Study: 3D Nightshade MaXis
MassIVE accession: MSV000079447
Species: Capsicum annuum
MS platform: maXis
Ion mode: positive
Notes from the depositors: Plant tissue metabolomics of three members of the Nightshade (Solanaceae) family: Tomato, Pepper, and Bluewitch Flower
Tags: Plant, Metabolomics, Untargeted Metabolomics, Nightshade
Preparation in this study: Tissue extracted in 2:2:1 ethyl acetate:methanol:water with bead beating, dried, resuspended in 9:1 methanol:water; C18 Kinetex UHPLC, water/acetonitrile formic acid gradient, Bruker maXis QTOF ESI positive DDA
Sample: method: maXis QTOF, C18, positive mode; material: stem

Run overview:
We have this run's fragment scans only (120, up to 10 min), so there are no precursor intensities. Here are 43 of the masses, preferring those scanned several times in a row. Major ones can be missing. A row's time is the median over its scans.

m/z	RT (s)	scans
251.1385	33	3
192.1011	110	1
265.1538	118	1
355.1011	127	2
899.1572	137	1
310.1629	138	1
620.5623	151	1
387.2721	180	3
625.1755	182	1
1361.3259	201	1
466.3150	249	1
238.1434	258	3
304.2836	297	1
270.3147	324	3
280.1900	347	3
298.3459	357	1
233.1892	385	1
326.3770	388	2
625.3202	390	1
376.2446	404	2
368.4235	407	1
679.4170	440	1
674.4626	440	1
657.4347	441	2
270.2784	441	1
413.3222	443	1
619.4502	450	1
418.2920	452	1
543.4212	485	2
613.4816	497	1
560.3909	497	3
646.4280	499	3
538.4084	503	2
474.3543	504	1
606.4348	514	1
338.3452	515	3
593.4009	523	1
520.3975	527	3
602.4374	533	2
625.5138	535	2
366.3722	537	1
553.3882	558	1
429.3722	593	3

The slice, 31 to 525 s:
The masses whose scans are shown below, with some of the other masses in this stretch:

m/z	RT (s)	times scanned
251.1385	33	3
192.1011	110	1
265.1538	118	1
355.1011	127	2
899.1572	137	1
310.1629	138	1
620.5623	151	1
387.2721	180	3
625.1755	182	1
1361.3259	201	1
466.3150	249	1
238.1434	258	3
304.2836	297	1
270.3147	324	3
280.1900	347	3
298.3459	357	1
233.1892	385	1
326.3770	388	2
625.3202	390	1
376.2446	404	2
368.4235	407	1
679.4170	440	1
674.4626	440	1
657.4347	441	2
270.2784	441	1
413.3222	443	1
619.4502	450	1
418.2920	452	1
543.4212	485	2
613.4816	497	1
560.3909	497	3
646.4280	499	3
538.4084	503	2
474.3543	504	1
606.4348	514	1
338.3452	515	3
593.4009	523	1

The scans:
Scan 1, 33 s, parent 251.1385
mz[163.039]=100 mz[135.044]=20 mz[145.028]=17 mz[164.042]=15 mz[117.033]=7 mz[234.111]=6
Likely Caffeoyl putrescin, NCCCCNC(=O)C=Cc1ccc(O)c(O)c1 (C13H18N2O3, [M+H]+). Estimated probability 0.88. Class: Cinnamic acids and derivatives.
Ranked candidates for C13H18N2O3 [M+H]+: Caffeoyl putrescin, NCCCCNC(=O)C=Cc1ccc(O)c(O)c1 (0.88); something else (0.12)
Peak formulas, by exact mass: 117.033 C8H5O+ (C5H14N2O2 lost); 135.044 C8H7O2+ from *C=Cc1ccc(O)c(O)c1; 163.039 C9H7O3+ caffeoyl acylium; 234.111 C13H16NO3+ (NH3 lost)

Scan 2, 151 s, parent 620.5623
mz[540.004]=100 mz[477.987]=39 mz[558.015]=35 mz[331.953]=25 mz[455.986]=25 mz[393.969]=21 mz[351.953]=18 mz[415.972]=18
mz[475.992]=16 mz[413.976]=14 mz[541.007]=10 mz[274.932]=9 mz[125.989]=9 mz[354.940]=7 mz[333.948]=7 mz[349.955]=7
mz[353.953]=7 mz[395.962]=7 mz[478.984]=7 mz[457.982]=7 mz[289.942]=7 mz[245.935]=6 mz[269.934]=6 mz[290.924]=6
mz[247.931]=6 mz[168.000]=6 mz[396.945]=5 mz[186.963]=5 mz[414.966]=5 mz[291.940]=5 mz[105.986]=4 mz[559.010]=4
Likely inorganic or metal-containing ion. Estimated probability 0.80.

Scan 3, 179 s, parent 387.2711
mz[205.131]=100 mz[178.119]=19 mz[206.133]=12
The ion is C20H36N4NaO2+. Estimated probability 0.98.
Peak formulas, by exact mass: 205.131 C10H18N2NaO+ (C10H18N2O lost)

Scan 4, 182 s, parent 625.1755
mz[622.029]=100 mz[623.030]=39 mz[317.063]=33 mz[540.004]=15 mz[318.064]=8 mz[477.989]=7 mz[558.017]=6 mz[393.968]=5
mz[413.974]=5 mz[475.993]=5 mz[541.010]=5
The ion is C28H33O16+. Much of the strong signal is not assigned to this ion.

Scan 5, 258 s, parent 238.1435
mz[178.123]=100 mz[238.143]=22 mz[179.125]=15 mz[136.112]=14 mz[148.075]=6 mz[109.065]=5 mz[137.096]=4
Likely formula C13H19NO3 ([M+H]+, ion C13H20NO3+). Estimated probability 0.86.
Peak formulas, by exact mass: 109.065 C7H9O+ (C6H11NO2 lost); 136.112 C9H14N+ (C4H6O3 lost); 137.096 C9H13O+ (C4H7NO2 lost); 148.075 C9H10NO+ (C4H10O2 lost); 178.123 C11H16NO+ (C2H4O2 lost); 238.143 C13H20NO3+ (precursor)

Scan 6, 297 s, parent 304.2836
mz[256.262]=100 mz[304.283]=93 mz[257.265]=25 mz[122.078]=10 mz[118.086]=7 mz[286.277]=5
[M+H]+ of C17H37NO3; a weak lead is N,N-bis(2-hydroxyethyl)tridecan-1-amine oxide, CCCCCCCCCCCCC[N+]([O-])(CCO)CCO or something close to it. Estimated probability 0.69. Class: Organonitrogen compounds.
Peak formulas, by exact mass: 118.086 C5H12NO2+ (C12H26O lost); 256.262 C16H34NO+ (CH4O2 lost); 304.283 C17H38NO3+ (precursor)

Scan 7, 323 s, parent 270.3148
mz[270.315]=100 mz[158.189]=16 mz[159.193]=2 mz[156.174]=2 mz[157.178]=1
The ion is C18H40N+. This scan alone may not settle the call.

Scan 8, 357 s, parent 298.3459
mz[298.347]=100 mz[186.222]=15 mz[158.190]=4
[M]+ of C20H44N; a weak lead is Octyl-decyl-dimethylammonium, CCCCCCCCCC[N+](C)(C)CCCCCCCC or something close to it. Estimated probability 0.53. Class: Organonitrogen compounds.
Peak formulas, by exact mass: 158.190 C10H24N+ (C10H20 lost); 186.222 C12H28N+ (C8H16 lost); 298.347 C20H44N+ (precursor)

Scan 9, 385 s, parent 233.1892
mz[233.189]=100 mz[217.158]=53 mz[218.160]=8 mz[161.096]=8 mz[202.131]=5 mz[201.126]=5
Likely formula C16H24O ([M+H]+, ion C16H25O+). Estimated probability 0.86.
Peak formulas, by exact mass: 161.096 C11H13O+ (C5H12 lost); 217.158 C15H21O+ (CH4 lost); 233.189 C16H25O+ (precursor)

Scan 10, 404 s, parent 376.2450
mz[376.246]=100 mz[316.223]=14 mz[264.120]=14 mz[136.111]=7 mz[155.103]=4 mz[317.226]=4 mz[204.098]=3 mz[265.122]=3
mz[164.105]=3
Best ion formula, uncertain: C20H35NNaO4+. Estimated probability 0.67.
Peak formulas, by exact mass: 136.111 C9H14N+; 155.103 C7H16NaO2+; 164.105 C8H15NNaO+; 204.098 C10H15NNaO2+ (C10H20O2 lost); 264.120 C12H19NNaO4+ (C8H16 lost); 316.223 C18H31NNaO2+ (C2H4O2 lost); 376.246 C20H35NNaO4+ (precursor)

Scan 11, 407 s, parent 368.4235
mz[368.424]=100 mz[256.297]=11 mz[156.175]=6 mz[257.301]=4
The ion is C25H54N+. This scan alone may not settle the call.

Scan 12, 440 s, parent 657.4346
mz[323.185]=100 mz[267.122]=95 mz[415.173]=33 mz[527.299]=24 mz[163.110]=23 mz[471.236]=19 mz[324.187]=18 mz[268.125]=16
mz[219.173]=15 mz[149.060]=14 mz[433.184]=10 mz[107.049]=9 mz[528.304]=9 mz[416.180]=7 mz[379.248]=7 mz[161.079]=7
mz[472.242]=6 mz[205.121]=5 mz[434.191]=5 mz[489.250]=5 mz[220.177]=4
[M+H]+ of C39H60O8; best candidate, uncertain: CC(C)(C)c1cc(CCC(=O)OCC(CO)(CO)COC(=O)CCc2cc(C(C)(C)C)c(O)c(C(C)(C)C)c2)cc(C(C)(C)C)c1O. Estimated probability 0.65.
Ranked candidates for C39H60O8 [M+H]+: CC(C)(C)c1cc(CCC(=O)OCC(CO)(CO)COC(=O)CCc2cc(C(C)(C)C)c(O)c(C(C)(C)C)c2)cc(C(C)(C)C)c1O (0.65); CC(C)(C)c1cc(CCC(=O)OCC(C)(COC(=O)CCc2cc(C(C)(C)C)c(O)c(C(C)(C)C)c2)C(O)O)cc(C(C)(C)C)c1O (0.07); something else (0.28)
Peak formulas, by exact mass: 107.049 C7H7O+; 149.060 C9H9O2+; 205.121 C13H17O2+; 219.173 C15H23O+; 267.122 C14H19O5+; 323.185 C18H27O5+; 379.248 C22H35O5+; 415.173 C23H27O7+; 433.184 C23H29O8+; 471.236 C27H35O7+ (C12H26O lost); 489.250 C27H37O8+ (C12H24 lost); 527.299 C31H43O7+ (C8H18O lost)

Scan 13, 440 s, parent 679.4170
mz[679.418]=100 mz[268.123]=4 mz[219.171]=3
Elutes with scan 12, and the two masses fit one molecule, C39H60O8, as [M+H]+ there and [M+Na]+ here. The ion is then C39H60NaO8+.
Ranked candidates for C39H60O8 [M+Na]+: CC(C)(C)c1cc(CCC(=O)OCC(CO)(CO)COC(=O)CCc2cc(C(C)(C)C)c(O)c(C(C)(C)C)c2)cc(C(C)(C)C)c1O (0.33); something else (0.67)
Peak formulas, by exact mass: 219.171 C13H24NaO+; 679.418 C39H60NaO8+ (precursor)

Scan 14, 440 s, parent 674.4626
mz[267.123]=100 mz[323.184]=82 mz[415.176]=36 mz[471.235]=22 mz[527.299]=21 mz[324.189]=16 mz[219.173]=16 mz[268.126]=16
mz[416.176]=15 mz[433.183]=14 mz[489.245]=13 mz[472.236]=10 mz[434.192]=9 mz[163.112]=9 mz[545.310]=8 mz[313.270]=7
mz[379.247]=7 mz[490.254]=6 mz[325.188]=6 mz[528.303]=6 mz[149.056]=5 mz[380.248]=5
Appears at about the same time as scan 12, and together they fit one molecule, C39H60O8, as [M+H]+ there and [M+NH4]+ here. Likely CC(C)(C)c1cc(CCC(=O)OCC(CO)(CO)COC(=O)CCc2cc(C(C)(C)C)c(O)c(C(C)(C)C)c2)cc(C(C)(C)C)c1O (C39H60O8, [M+NH4]+). Estimated probability 0.74. Class: Benzene and substituted derivatives.
Ranked candidates for C39H60O8 [M+NH4]+: CC(C)(C)c1cc(CCC(=O)OCC(CO)(CO)COC(=O)CCc2cc(C(C)(C)C)c(O)c(C(C)(C)C)c2)cc(C(C)(C)C)c1O (0.74); something else (0.26)
Peak formulas, by exact mass: 163.112 C11H15O+; 219.173 C15H23O+ from *Cc1cc(C(C)(C)C)c(O)c(C(C)(C)C)c1; 267.123 C14H19O5+; 323.184 C18H27O5+; 379.247 C22H35O5+; 433.183 C23H29O8+; 489.245 C27H37O8+ (C12H27N lost); 545.310 C31H45O8+ (C8H19N lost)

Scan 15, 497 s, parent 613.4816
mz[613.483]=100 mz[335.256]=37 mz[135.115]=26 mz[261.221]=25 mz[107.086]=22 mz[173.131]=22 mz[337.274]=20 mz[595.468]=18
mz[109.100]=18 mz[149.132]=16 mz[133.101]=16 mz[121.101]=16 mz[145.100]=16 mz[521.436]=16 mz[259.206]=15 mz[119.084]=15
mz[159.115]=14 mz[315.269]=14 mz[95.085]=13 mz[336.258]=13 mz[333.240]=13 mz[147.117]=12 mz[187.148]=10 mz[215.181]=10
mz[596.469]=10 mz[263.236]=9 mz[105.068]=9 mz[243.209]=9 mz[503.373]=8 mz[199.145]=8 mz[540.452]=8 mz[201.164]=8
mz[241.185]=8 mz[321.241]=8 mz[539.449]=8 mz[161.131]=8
Likely formula C39H64O5 ([M+H]+, ion C39H65O5+). Estimated probability 0.91.
Peak formulas, by exact mass: 95.085 C7H11+; 107.086 C8H11+; 109.100 C8H13+; 121.101 C9H13+; 133.101 C10H13+; 135.115 C10H15+; 145.100 C11H13+; 147.117 C11H15+; 149.132 C11H17+; 161.131 C12H17+; 173.131 C13H17+; 187.148 C14H19+; 201.164 C15H21+; 243.209 C18H27+; 259.206 C18H27O+; 261.221 C18H29O+; 263.236 C18H31O+; 315.269 C22H35O+; 321.241 C20H33O3+; 333.240 C21H33O3+; 335.256 C21H35O3+; 337.274 C21H37O3+; 503.373 C31H51O5+ (C8H14 lost); 521.436 C36H57O2+ (C3H8O3 lost); 539.449 C36H59O3+ (C3H6O2 lost); 595.468 C39H63O4+ (H2O lost); 613.483 C39H65O5+ (precursor)

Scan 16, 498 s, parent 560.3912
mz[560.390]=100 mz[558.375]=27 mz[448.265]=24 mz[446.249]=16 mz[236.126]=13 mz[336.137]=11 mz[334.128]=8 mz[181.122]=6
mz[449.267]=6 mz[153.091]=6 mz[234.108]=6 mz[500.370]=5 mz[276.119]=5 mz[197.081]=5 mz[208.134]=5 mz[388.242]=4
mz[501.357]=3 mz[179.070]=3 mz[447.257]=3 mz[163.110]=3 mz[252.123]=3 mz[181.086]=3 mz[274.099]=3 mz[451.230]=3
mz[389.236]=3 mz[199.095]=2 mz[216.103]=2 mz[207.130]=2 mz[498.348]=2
Likely formula C31H55NO6 ([M+Na]+, ion C31H55NNaO6+). This scan alone may not settle the call. Estimated probability 0.72.
Peak formulas, by exact mass: 153.091 C9H13O2+; 163.110 C9H16NaO+; 179.070 C10H11O3+; 181.086 C10H13O3+; 181.122 C11H17O2+; 197.081 C10H13O4+; 208.134 C12H18NO2+; 216.103 C13H14NO2+; 234.108 C11H17NNaO3+; 252.123 C13H18NO4+; 276.119 C13H19NNaO4+; 334.128 C15H21NNaO6+; 446.249 C23H37NNaO6+ (C8H18 lost); 448.265 C23H39NNaO6+ (C8H16 lost); 500.370 C29H51NNaO4+ (C2H4O2 lost); 560.390 C31H55NNaO6+ (precursor)

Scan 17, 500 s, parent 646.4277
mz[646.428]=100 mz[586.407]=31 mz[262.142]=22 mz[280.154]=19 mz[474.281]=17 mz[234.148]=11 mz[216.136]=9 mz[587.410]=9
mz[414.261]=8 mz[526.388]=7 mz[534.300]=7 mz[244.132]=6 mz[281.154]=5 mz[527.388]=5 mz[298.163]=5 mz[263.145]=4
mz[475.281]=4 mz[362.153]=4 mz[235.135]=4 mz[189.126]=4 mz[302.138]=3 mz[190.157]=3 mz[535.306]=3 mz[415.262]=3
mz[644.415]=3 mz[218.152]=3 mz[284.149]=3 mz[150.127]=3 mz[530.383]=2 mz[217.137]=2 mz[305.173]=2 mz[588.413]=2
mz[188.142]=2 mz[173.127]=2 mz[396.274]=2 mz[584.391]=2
Best ion formula, uncertain: C35H61NNaO8+. Estimated probability 0.69.
Peak formulas, by exact mass: 150.127 C10H16N+; 190.157 C11H21NNa+; 216.136 C12H19NNaO+; 235.135 C14H19O3+; 414.261 C23H37NNaO4+; 474.281 C25H41NNaO6+ (C10H20O2 lost); 527.388 C28H56NaO7+ (C7H5NO lost); 534.300 C27H45NNaO8+ (C8H16 lost); 586.407 C33H57NNaO6+ (C2H4O2 lost); 646.428 C35H61NNaO8+ (precursor)

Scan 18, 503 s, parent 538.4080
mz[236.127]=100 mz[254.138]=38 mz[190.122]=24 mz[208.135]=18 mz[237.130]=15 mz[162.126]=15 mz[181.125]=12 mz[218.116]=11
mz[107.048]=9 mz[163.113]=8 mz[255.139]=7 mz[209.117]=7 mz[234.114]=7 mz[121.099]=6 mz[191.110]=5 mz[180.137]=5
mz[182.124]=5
Best ion formula, uncertain: C31H56NO6+. Estimated probability 0.65.
Peak formulas, by exact mass: 163.113 C11H15O+; 180.137 C11H18NO+; 190.122 C12H16NO+; 208.135 C12H18NO2+; 209.117 C12H17O3+; 218.116 C13H16NO2+; 234.114 C13H16NO3+; 236.127 C13H18NO3+; 254.138 C13H20NO4+

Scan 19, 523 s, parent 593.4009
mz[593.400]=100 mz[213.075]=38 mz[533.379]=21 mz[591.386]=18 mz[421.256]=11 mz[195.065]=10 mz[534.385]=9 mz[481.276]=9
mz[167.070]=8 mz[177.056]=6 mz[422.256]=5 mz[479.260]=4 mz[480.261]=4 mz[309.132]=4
[M+Na]+ of C32H58O8; best candidate, uncertain: tris(2-ethylhexyl) 2-acetyloxypropane-1,2,3-tricarboxylate, CCCCC(CC)COC(=O)CC(CC(=O)OCC(CC)CCCC)(OC(C)=O)C(=O)OCC(CC)CCCC. Estimated probability 0.57.
Ranked candidates for C32H58O8 [M+Na]+: tris(2-ethylhexyl) 2-acetyloxypropane-1,2,3-tricarboxylate, CCCCC(CC)COC(=O)CC(CC(=O)OCC(CC)CCCC)(OC(C)=O)C(=O)OCC(CC)CCCC (0.57); CC(=O)OC(CC(=O)OCCCCCC(C)C)(CC(=O)OCCCCCC(C)C)C(=O)OCCCCCC(C)C (0.06); something else (0.37)
Peak formulas, by exact mass: 167.070 C9H11O3+; 195.065 C10H11O4+; 421.256 C22H38NaO6+ (C10H20O2 lost); 479.260 C24H40NaO8+ (C8H18 lost); 481.276 C24H42NaO8+ (C8H16 lost); 533.379 C30H54NaO6+ (C2H4O2 lost); 593.400 C32H58NaO8+ (precursor)

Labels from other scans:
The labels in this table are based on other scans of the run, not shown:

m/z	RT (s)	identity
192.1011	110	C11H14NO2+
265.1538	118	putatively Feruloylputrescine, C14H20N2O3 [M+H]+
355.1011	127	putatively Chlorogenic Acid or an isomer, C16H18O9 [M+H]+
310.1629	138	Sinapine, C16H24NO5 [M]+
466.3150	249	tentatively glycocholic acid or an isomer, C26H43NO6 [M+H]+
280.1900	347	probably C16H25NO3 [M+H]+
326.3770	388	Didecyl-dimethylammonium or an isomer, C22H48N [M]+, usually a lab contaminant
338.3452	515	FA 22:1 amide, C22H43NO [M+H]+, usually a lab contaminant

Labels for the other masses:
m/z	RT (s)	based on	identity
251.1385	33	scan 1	likely Caffeoyl putrescin, C13H18N2O3 [M+H]+
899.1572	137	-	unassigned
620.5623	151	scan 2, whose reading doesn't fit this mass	unassigned
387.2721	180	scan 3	C20H36N4NaO2+
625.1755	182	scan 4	probably C28H33O16+ (the spectrum may be mixed)
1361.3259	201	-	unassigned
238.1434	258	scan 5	probably C13H19NO3 [M+H]+
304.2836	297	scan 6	tentatively N,N-bis(2-hydroxyethyl)tridecan-1-amine oxide or an isomer, C17H37NO3 [M+H]+, usually a lab contaminant
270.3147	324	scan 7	probably C18H40N+
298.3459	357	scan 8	tentatively Octyl-decyl-dimethylammonium or an isomer, C20H44N [M]+, usually a lab contaminant
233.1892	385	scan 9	probably C16H24O [M+H]+
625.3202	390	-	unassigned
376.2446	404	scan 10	tentatively C20H35NNaO4+
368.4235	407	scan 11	probably C25H54N+
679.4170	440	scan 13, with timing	probably [M+Na]+ of the molecule that gives 674.4626 (C39H60O8), usually a lab contaminant
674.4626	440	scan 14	likely CC(C)(C)c1cc(CCC(=O)OCC(CO)(CO)COC(=O)CCc2cc(C(C)(C)C)c(O)c(C(C)(C)C)c2)cc(C(C)(C)C)c1O, C39H60O8 [M+NH4]+, usually a lab contaminant
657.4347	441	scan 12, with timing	probably [M+H]+ of the molecule that gives 674.4626 (C39H60O8), usually a lab contaminant
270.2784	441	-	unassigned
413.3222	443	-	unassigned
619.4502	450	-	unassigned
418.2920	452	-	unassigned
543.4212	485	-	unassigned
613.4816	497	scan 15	probably C39H64O5 [M+H]+
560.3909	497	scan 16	probably C31H55NO6 [M+Na]+
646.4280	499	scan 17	tentatively C35H61NNaO8+
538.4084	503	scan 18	tentatively C31H56NO6+
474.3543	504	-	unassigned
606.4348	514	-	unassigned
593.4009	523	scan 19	tentatively tris(2-ethylhexyl) 2-acetyloxypropane-1,2,3-tricarboxylate, C32H58O8 [M+Na]+, usually a lab contaminant

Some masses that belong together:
- At 440 s, 3 masses probably come from one molecule, likely CC(C)(C)c1cc(CCC(=O)OCC(CO)(CO)COC(=O)CCc2cc(C(C)(C)C)c(O)c(C(C)(C)C)c2)cc(C(C)(C)C)c1O (C39H60O8), usually a lab contaminant: 674.4626 [M+NH4]+, 657.4347 [M+H]+ and 679.4170 [M+Na]+.